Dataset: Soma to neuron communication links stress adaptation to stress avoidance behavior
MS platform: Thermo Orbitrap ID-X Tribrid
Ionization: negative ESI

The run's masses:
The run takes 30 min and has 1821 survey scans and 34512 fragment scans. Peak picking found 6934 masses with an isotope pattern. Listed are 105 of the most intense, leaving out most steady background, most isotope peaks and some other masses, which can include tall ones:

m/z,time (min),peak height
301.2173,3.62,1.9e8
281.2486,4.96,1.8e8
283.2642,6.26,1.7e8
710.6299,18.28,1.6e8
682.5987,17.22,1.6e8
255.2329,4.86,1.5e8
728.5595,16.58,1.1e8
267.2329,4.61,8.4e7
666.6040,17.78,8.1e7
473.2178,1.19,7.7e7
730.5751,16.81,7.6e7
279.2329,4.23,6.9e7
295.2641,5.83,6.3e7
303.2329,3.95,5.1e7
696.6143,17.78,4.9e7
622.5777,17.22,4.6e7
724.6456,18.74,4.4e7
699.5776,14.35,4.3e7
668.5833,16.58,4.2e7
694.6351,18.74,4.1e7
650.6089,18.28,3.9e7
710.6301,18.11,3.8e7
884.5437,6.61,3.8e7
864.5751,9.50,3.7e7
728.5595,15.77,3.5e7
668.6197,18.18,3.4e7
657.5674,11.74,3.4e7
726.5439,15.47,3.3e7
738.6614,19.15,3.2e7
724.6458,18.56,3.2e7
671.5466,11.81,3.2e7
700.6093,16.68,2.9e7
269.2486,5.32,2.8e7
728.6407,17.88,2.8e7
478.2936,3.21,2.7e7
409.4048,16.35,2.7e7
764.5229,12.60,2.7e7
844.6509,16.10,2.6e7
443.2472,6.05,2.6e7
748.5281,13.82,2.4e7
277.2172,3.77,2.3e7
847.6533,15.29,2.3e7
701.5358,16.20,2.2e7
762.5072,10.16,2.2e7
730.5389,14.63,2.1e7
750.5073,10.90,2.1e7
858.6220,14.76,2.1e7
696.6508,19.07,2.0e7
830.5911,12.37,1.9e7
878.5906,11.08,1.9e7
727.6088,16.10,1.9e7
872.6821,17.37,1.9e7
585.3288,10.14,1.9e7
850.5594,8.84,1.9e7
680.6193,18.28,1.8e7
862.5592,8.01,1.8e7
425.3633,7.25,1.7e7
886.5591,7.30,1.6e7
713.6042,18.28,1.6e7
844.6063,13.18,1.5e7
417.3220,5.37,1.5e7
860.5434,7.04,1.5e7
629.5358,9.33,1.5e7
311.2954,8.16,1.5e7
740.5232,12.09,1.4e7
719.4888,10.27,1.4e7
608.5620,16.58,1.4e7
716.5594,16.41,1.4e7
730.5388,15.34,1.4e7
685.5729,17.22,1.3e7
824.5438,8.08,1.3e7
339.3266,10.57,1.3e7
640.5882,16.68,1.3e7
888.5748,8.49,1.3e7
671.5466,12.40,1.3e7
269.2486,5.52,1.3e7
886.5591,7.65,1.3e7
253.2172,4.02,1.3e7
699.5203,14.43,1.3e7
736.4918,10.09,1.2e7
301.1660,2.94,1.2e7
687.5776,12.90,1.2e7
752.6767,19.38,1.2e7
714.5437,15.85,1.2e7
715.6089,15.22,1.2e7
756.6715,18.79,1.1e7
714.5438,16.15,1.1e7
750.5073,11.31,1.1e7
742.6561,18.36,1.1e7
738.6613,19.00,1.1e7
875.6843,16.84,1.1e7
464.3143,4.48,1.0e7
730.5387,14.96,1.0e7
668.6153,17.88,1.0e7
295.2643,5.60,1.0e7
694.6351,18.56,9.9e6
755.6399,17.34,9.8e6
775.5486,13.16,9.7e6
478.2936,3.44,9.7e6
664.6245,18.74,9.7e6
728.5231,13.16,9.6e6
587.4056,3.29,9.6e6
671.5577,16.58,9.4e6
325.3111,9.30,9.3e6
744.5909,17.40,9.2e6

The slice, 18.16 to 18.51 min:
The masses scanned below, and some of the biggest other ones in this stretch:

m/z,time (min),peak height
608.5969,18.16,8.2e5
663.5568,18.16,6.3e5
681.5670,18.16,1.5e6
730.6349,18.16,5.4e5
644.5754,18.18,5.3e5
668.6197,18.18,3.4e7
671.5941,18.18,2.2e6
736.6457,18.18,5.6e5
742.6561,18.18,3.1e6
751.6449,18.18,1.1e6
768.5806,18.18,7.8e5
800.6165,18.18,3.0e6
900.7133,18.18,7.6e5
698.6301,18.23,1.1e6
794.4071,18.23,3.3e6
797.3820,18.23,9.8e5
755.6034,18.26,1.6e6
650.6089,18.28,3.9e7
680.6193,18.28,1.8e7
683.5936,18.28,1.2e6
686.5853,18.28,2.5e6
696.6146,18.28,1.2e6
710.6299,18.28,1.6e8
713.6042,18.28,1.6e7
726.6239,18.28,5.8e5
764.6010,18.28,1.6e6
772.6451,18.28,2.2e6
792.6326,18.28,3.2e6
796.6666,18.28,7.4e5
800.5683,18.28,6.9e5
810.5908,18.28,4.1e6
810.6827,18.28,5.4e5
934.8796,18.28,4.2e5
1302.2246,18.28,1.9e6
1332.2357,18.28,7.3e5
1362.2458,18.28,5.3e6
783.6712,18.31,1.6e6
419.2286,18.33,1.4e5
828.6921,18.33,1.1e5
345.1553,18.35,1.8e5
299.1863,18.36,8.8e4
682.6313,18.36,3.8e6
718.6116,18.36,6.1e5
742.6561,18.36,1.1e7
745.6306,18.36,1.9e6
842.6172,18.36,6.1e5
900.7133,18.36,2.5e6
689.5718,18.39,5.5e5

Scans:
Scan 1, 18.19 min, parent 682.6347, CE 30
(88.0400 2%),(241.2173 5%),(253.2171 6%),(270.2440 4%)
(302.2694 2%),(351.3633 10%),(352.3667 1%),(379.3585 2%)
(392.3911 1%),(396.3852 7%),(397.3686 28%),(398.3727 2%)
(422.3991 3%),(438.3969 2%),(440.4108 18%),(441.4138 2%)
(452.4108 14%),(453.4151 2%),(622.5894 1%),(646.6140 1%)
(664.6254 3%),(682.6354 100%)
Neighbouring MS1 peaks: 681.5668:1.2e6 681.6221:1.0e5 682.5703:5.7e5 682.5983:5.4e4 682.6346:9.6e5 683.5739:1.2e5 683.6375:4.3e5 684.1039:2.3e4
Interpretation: The ion is C42H84NO5-. Confidence 1.00. Likely class: Sphingolipids.
Peaks:
88.0400 C3H6NO2-
241.2173 C15H29O2-
253.2171 C16H29O2-
270.2440 C16H32NO2-
302.2694 C17H36NO3-
351.3633 C24H47O-
379.3585 C25H47O2-
396.3852 C25H50NO2-
397.3686 C25H49O3-
422.3991 C27H52NO2-
440.4108 C27H54NO3-
452.4108 C28H54NO3-
646.6140 C42H80NO3- (2 H2O lost)
664.6254 C42H82NO4- (H2O lost)
682.6354 precursor

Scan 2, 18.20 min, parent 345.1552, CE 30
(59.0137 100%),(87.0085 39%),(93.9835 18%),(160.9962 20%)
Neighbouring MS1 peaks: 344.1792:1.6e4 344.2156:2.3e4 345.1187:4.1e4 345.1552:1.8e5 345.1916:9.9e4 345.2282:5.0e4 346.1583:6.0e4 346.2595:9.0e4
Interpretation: Best ion formula, uncertain: C16H25O8-. Confidence 0.89. The spectrum may be mixed.
Peaks:
59.0137 C2H3O2-
87.0085 C3H3O3-

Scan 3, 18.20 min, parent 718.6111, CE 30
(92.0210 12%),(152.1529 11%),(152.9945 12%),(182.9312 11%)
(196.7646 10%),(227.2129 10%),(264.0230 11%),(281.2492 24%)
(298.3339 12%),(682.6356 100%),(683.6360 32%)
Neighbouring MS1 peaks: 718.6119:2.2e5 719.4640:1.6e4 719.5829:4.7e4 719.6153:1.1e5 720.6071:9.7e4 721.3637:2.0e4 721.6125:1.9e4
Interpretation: [M+Cl]- of Cer 42:0;O4, C42H85NO5. A better scan would help confirm this. Confidence 0.92.
Peaks:
281.2492 C18H33O2-
682.6356 C42H84NO5- (HCl lost)

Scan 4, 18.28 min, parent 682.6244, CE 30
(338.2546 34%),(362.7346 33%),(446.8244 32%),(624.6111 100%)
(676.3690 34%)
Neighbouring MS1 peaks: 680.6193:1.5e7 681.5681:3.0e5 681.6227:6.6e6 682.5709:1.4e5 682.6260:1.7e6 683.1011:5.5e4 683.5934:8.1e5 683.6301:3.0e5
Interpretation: Reads as inorganic or metal-containing ion. Confidence 0.65.

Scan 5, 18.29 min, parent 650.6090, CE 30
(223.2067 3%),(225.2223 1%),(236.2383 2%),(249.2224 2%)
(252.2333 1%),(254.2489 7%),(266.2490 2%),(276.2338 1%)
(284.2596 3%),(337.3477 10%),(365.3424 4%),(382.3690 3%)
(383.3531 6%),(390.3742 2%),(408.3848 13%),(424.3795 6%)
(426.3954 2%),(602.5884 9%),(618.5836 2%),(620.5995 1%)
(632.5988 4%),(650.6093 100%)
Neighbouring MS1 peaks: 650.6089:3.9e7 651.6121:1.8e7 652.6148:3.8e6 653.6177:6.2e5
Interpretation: The ion is C41H80NO4-. Confidence 1.00.
Peaks:
223.2067 C15H27O-
225.2223 C15H29O-
236.2383 C16H30N-
249.2224 C17H29O-
252.2333 C16H30NO-
254.2489 C16H32NO-
266.2490 C17H32NO-
276.2338 C18H30NO-
284.2596 C17H34NO2-
337.3477 C23H45O-
365.3424 C24H45O2-
382.3690 C24H48NO2-
383.3531 C24H47O3-
390.3742 C26H48NO-
408.3848 C26H50NO2-
424.3795 C26H50NO3-
426.3954 C26H52NO3-
602.5884 C40H76NO2- (CH4O2 lost)
618.5836 C40H76NO3- (CH4O lost)
620.5995 C40H78NO3- (CH2O lost)
632.5988 C41H78NO3- (H2O lost)
650.6093 precursor

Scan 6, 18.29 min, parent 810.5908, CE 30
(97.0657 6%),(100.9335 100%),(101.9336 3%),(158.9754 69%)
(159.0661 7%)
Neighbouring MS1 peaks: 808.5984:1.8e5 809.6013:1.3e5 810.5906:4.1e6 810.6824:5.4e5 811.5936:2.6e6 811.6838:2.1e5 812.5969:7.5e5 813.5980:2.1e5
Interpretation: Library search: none. No formula scored well.

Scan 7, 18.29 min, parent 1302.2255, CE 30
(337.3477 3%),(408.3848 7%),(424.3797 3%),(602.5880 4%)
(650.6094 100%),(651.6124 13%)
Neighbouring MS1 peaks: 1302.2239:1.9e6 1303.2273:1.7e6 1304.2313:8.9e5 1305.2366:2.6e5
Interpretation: Comes out with scan 5, and the two masses fit one molecule, C41H81NO4, as [M-H]- there and [2M-H]- here. The ion is then C82H161N2O8-.

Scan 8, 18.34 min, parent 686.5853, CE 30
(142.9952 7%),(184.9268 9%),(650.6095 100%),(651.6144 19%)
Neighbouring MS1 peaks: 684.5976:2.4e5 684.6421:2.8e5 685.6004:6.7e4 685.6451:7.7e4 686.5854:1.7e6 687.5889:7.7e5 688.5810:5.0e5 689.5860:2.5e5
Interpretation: Comes out with scan 5, and together they fit one molecule, C41H81NO4, as [M-H]- there and [M+Cl]- here. The ion is then C41H81ClNO4-.
Peaks:
650.6095 C41H80NO4- (HCl lost)

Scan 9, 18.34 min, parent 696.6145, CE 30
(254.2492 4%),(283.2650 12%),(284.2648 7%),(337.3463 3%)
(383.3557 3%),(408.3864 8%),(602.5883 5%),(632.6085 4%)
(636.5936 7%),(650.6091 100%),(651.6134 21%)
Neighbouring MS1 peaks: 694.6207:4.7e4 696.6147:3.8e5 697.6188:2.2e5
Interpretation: Appears at about the same time as scan 5, and the two masses fit one molecule, C41H81NO4, as [M-H]- there and [M+HCOO]- here. So this ion is probably C42H82NO6-.
Peaks:
283.2650 C18H35O2-
602.5883 C40H76NO2- (C2H6O4 lost)
636.5936 C40H78NO4- (C2H4O2 lost)
650.6091 C41H80NO4- (CH2O2 lost)

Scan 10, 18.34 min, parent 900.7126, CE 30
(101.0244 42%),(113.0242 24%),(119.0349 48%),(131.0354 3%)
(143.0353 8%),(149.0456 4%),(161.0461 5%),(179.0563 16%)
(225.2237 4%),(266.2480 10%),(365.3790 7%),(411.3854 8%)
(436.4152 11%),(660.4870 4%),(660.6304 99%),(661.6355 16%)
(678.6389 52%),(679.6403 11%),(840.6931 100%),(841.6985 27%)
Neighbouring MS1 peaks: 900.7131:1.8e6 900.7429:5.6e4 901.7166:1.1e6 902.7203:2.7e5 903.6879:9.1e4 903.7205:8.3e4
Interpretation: C51H98NO11-; most likely C49H95NO9 as [M+CH3COO]-. No structure assigned. Confidence 0.99. Likely class: Sphingolipids.
Peaks:
101.0244 C4H5O3-
113.0242 C5H5O3-
119.0349 C4H7O4-
143.0353 C6H7O4-
149.0456 C5H9O5-
161.0461 C6H9O5-
179.0563 C6H11O6-
266.2480 C17H32NO-
365.3790 C25H49O-
411.3854 C26H51O3-
436.4152 C28H54NO2-
660.6304 C43H82NO3-
678.6389 C43H84NO4-
840.6931 C49H94NO9- (C2H4O2 lost)

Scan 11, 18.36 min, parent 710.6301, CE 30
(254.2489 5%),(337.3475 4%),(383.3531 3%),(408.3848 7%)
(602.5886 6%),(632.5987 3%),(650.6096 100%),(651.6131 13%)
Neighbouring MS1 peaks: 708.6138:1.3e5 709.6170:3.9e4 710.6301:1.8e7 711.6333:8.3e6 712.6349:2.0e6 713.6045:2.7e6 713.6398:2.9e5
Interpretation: The ion is C43H84NO6-. Confidence 1.00.
Peaks:
254.2489 C16H32NO-
408.3848 C26H50NO2-
602.5886 C40H76NO2-
650.6096 C41H80NO4- (C2H4O2 lost)

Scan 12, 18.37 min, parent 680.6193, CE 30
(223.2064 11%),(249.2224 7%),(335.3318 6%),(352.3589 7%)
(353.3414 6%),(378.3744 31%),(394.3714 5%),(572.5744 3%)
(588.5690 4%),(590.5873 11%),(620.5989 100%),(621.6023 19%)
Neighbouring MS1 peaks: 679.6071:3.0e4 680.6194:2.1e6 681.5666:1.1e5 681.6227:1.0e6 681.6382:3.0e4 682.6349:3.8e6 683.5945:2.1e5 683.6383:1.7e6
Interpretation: The ion is C42H82NO5-. Confidence 1.00. Likely class: Sphingolipids.
Peaks:
223.2064 C15H27O-
249.2224 C17H29O-
335.3318 C23H43O-
352.3589 C23H46NO-
378.3744 C25H48NO-
590.5873 C39H76NO2- (C3H6O3 lost)
620.5989 C40H78NO3- (C2H4O2 lost)

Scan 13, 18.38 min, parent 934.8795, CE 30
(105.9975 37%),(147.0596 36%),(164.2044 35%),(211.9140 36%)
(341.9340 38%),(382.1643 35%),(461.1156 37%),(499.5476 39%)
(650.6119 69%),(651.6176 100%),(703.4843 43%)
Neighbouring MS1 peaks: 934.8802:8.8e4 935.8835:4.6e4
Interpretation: Best ion formula, uncertain: C59H116NO6-. A better scan would help confirm this. Much of the strong signal is not assigned to this ion.

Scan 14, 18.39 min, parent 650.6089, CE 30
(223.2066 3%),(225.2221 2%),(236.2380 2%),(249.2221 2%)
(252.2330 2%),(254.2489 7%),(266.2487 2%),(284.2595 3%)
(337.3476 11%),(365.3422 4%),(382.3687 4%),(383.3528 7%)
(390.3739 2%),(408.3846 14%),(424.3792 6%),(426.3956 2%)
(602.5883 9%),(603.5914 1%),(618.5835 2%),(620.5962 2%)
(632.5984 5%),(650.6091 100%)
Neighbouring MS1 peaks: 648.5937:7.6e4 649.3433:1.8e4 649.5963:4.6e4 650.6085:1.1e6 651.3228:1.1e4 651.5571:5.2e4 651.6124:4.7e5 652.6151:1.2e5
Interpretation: Comes out with scan 11, and the two masses fit one molecule, C41H81NO4, as [M+CH3COO]- there and [M-H]- here. The ion is then C41H80NO4-.
Peaks:
223.2066 C15H27O-
225.2221 C15H29O-
236.2380 C16H30N-
249.2221 C17H29O-
252.2330 C16H30NO-
254.2489 C16H32NO-
266.2487 C17H32NO-
284.2595 C17H34NO2-
337.3476 C23H45O-
365.3422 C24H45O2-
382.3687 C24H48NO2-
383.3528 C24H47O3-
390.3739 C26H48NO-
408.3846 C26H50NO2-
424.3792 C26H50NO3-
426.3956 C26H52NO3-
602.5883 C40H76NO2- (CH4O2 lost)
618.5835 C40H76NO3- (CH4O lost)
632.5984 C41H78NO3- (H2O lost)
650.6091 precursor

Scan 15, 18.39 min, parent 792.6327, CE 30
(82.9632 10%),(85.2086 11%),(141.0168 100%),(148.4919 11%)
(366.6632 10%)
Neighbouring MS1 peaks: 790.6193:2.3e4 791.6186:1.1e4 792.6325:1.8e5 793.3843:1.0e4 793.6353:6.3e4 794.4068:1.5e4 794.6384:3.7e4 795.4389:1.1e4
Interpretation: Best ion formula, uncertain: C45H87NNaO8-. This ion alone may not settle the call. Confidence 0.83.
Peaks:
141.0168 C4H6NaO4-

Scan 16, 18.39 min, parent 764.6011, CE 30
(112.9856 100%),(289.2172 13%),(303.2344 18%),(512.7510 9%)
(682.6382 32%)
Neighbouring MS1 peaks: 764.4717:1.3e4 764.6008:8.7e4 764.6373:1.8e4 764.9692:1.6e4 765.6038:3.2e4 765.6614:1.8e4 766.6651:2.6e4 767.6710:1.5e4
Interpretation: Elutes with scan 5, and together they fit one molecule, C41H81NO4, as [M-H]- there and [M+CF3COO]- here. Probably Cer 41:1;O3, C41H81NO4, as [M+CF3COO]-. This ion alone may not settle the call. Confidence 0.89.
Peaks:
112.9856 C2F3O2-
289.2172 C19H29O2-
303.2344 C17H32FO3-

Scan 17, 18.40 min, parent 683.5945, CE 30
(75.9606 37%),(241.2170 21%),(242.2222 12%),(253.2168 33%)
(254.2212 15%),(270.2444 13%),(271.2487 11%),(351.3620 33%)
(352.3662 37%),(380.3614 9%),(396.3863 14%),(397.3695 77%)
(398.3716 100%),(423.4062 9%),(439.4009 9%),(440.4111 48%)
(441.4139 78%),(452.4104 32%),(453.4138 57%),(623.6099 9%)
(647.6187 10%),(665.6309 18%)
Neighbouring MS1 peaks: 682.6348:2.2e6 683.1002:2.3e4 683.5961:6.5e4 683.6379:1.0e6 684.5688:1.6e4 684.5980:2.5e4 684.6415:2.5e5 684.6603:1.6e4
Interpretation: Reads as inorganic or metal-containing ion. A better scan would help confirm this. Confidence 0.78. The spectrum may be mixed.

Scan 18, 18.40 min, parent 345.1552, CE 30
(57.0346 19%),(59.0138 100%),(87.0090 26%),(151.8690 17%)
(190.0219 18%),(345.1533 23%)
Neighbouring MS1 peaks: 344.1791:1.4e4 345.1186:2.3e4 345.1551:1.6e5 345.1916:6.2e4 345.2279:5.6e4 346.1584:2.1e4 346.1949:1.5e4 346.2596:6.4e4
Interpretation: Best ion formula, uncertain: C16H25O8-. Confidence 0.89.
Peaks:
57.0346 C3H5O-
59.0138 C2H3O2-
87.0090 C3H3O3-
345.1533 precursor

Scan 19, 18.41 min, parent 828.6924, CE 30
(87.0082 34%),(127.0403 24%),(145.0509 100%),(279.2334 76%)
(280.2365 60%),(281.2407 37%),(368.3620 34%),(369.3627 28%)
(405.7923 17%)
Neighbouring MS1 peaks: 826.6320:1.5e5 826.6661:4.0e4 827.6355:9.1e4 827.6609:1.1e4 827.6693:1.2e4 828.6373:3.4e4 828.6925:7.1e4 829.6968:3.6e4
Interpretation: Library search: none. No formula scored well.

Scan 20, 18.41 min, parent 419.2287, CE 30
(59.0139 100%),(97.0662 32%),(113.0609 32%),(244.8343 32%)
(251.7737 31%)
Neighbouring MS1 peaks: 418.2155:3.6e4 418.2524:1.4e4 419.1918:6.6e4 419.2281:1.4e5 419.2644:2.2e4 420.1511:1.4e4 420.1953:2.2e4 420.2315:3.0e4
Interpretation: The ion is C20H35O9-. A better scan would help confirm this. Confidence 0.94.
Peaks:
59.0139 C2H3O2-
97.0662 C6H9O-
113.0609 C6H9O2-

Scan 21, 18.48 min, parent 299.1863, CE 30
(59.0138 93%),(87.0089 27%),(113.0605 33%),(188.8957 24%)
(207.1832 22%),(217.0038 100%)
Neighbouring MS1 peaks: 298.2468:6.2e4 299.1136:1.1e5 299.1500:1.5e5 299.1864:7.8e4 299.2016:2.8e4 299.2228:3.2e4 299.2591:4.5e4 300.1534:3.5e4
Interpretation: The ion is C16H27O5-. This ion alone may not settle the call. Confidence 0.95. The spectrum may be mixed.
Peaks:
59.0138 C2H3O2-
87.0089 C3H3O3-
113.0605 C6H9O2-

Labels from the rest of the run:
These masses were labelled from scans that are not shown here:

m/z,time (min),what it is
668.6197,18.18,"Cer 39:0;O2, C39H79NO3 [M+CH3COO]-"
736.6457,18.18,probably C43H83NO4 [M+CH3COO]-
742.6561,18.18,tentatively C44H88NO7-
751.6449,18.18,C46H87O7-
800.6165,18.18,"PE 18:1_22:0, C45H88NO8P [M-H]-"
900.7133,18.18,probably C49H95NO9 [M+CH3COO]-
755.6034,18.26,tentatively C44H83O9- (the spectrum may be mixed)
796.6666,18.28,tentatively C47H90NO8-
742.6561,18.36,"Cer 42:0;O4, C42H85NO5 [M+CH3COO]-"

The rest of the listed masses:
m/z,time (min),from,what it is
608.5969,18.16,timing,probably [M-H]- of the molecule that gives 668.6197 (Cer 39:0;O2)
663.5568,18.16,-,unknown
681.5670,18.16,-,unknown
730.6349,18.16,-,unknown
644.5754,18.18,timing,probably [M+Cl]- of the molecule that gives 668.6197 (Cer 39:0;O2)
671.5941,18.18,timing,probably [M+NO3]- of the molecule that gives 668.6197 (Cer 39:0;O2)
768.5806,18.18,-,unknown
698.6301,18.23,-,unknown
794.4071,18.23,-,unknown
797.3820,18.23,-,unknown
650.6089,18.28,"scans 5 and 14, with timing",probably [M-H]- of the molecule that gives 764.6010 (likely Cer 41:1;O3)
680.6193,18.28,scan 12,"C42H82NO5-, which with 726.6239 and 1362.2458 fits [M-H]- of C42H83NO5"
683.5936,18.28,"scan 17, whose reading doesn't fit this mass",unknown
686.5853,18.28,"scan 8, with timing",probably [M+Cl]- of the molecule that gives 764.6010 (likely Cer 41:1;O3)
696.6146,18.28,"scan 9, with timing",probably [M+HCOO]- of the molecule that gives 764.6010 (likely Cer 41:1;O3)
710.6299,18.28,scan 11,C43H84NO6-
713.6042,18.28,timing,probably [M+NO3]- of the molecule that gives 764.6010 (likely Cer 41:1;O3)
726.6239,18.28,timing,probably [M+HCOO]- of the molecule that gives 680.6193 (C42H83NO5)
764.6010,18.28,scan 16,"likely Cer 41:1;O3, C41H81NO4 [M+CF3COO]-"
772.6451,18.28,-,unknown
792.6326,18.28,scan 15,tentatively C45H87NNaO8-
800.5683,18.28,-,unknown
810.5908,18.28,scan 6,unknown
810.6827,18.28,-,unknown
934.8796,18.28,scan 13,tentatively C59H116NO6- (the spectrum may be mixed)
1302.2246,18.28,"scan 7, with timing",probably [2M-H]- of the molecule that gives 764.6010 (likely Cer 41:1;O3)
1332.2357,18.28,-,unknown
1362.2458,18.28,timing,probably [2M-H]- of the molecule that gives 680.6193 (C42H83NO5)
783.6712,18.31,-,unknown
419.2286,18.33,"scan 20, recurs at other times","probably C20H35O9- (perhaps background, or a peak's tail)"
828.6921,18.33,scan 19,unknown
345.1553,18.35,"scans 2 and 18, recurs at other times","tentatively C16H25O8- (the spectrum may be mixed) (perhaps background, or a peak's tail)"
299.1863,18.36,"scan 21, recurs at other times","probably C16H27O5- (the spectrum may be mixed) (perhaps background, or a peak's tail)"
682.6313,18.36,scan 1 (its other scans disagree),C42H84NO5-
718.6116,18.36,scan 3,"likely Cer 42:0;O4, C42H85NO5 [M+Cl]-"
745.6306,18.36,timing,probably [M+NO3]- of the molecule that gives 718.6116 (likely Cer 42:0;O4)
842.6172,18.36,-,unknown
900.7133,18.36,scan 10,probably C49H95NO9 [M+CH3COO]-
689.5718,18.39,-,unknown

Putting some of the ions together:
- At 18.18 min, 4 masses probably come from one molecule, Cer 39:0;O2 (C39H79NO3): 668.6197 [M+CH3COO]-, 608.5969 [M-H]-, 644.5754 [M+Cl]- and 671.5941 [M+NO3]-.
- At 18.28 min, 6 masses probably come from one molecule, likely Cer 41:1;O3 (C41H81NO4): 764.6010 [M+CF3COO]-, 650.6089 [M-H]-, 696.6146 [M+HCOO]-, 686.5853 [M+Cl]-, 713.6042 [M+NO3]- and 1302.2246 [2M-H]-.
- At 18.28 min, 3 masses probably come from one molecule, C42H83NO5: 680.6193 [M-H]-, 726.6239 [M+HCOO]- and 1362.2458 [2M-H]-.
- At 18.36 min, 2 masses probably come from one molecule, likely Cer 42:0;O4 (C42H85NO5): 718.6116 [M+Cl]- and 745.6306 [M+NO3]-.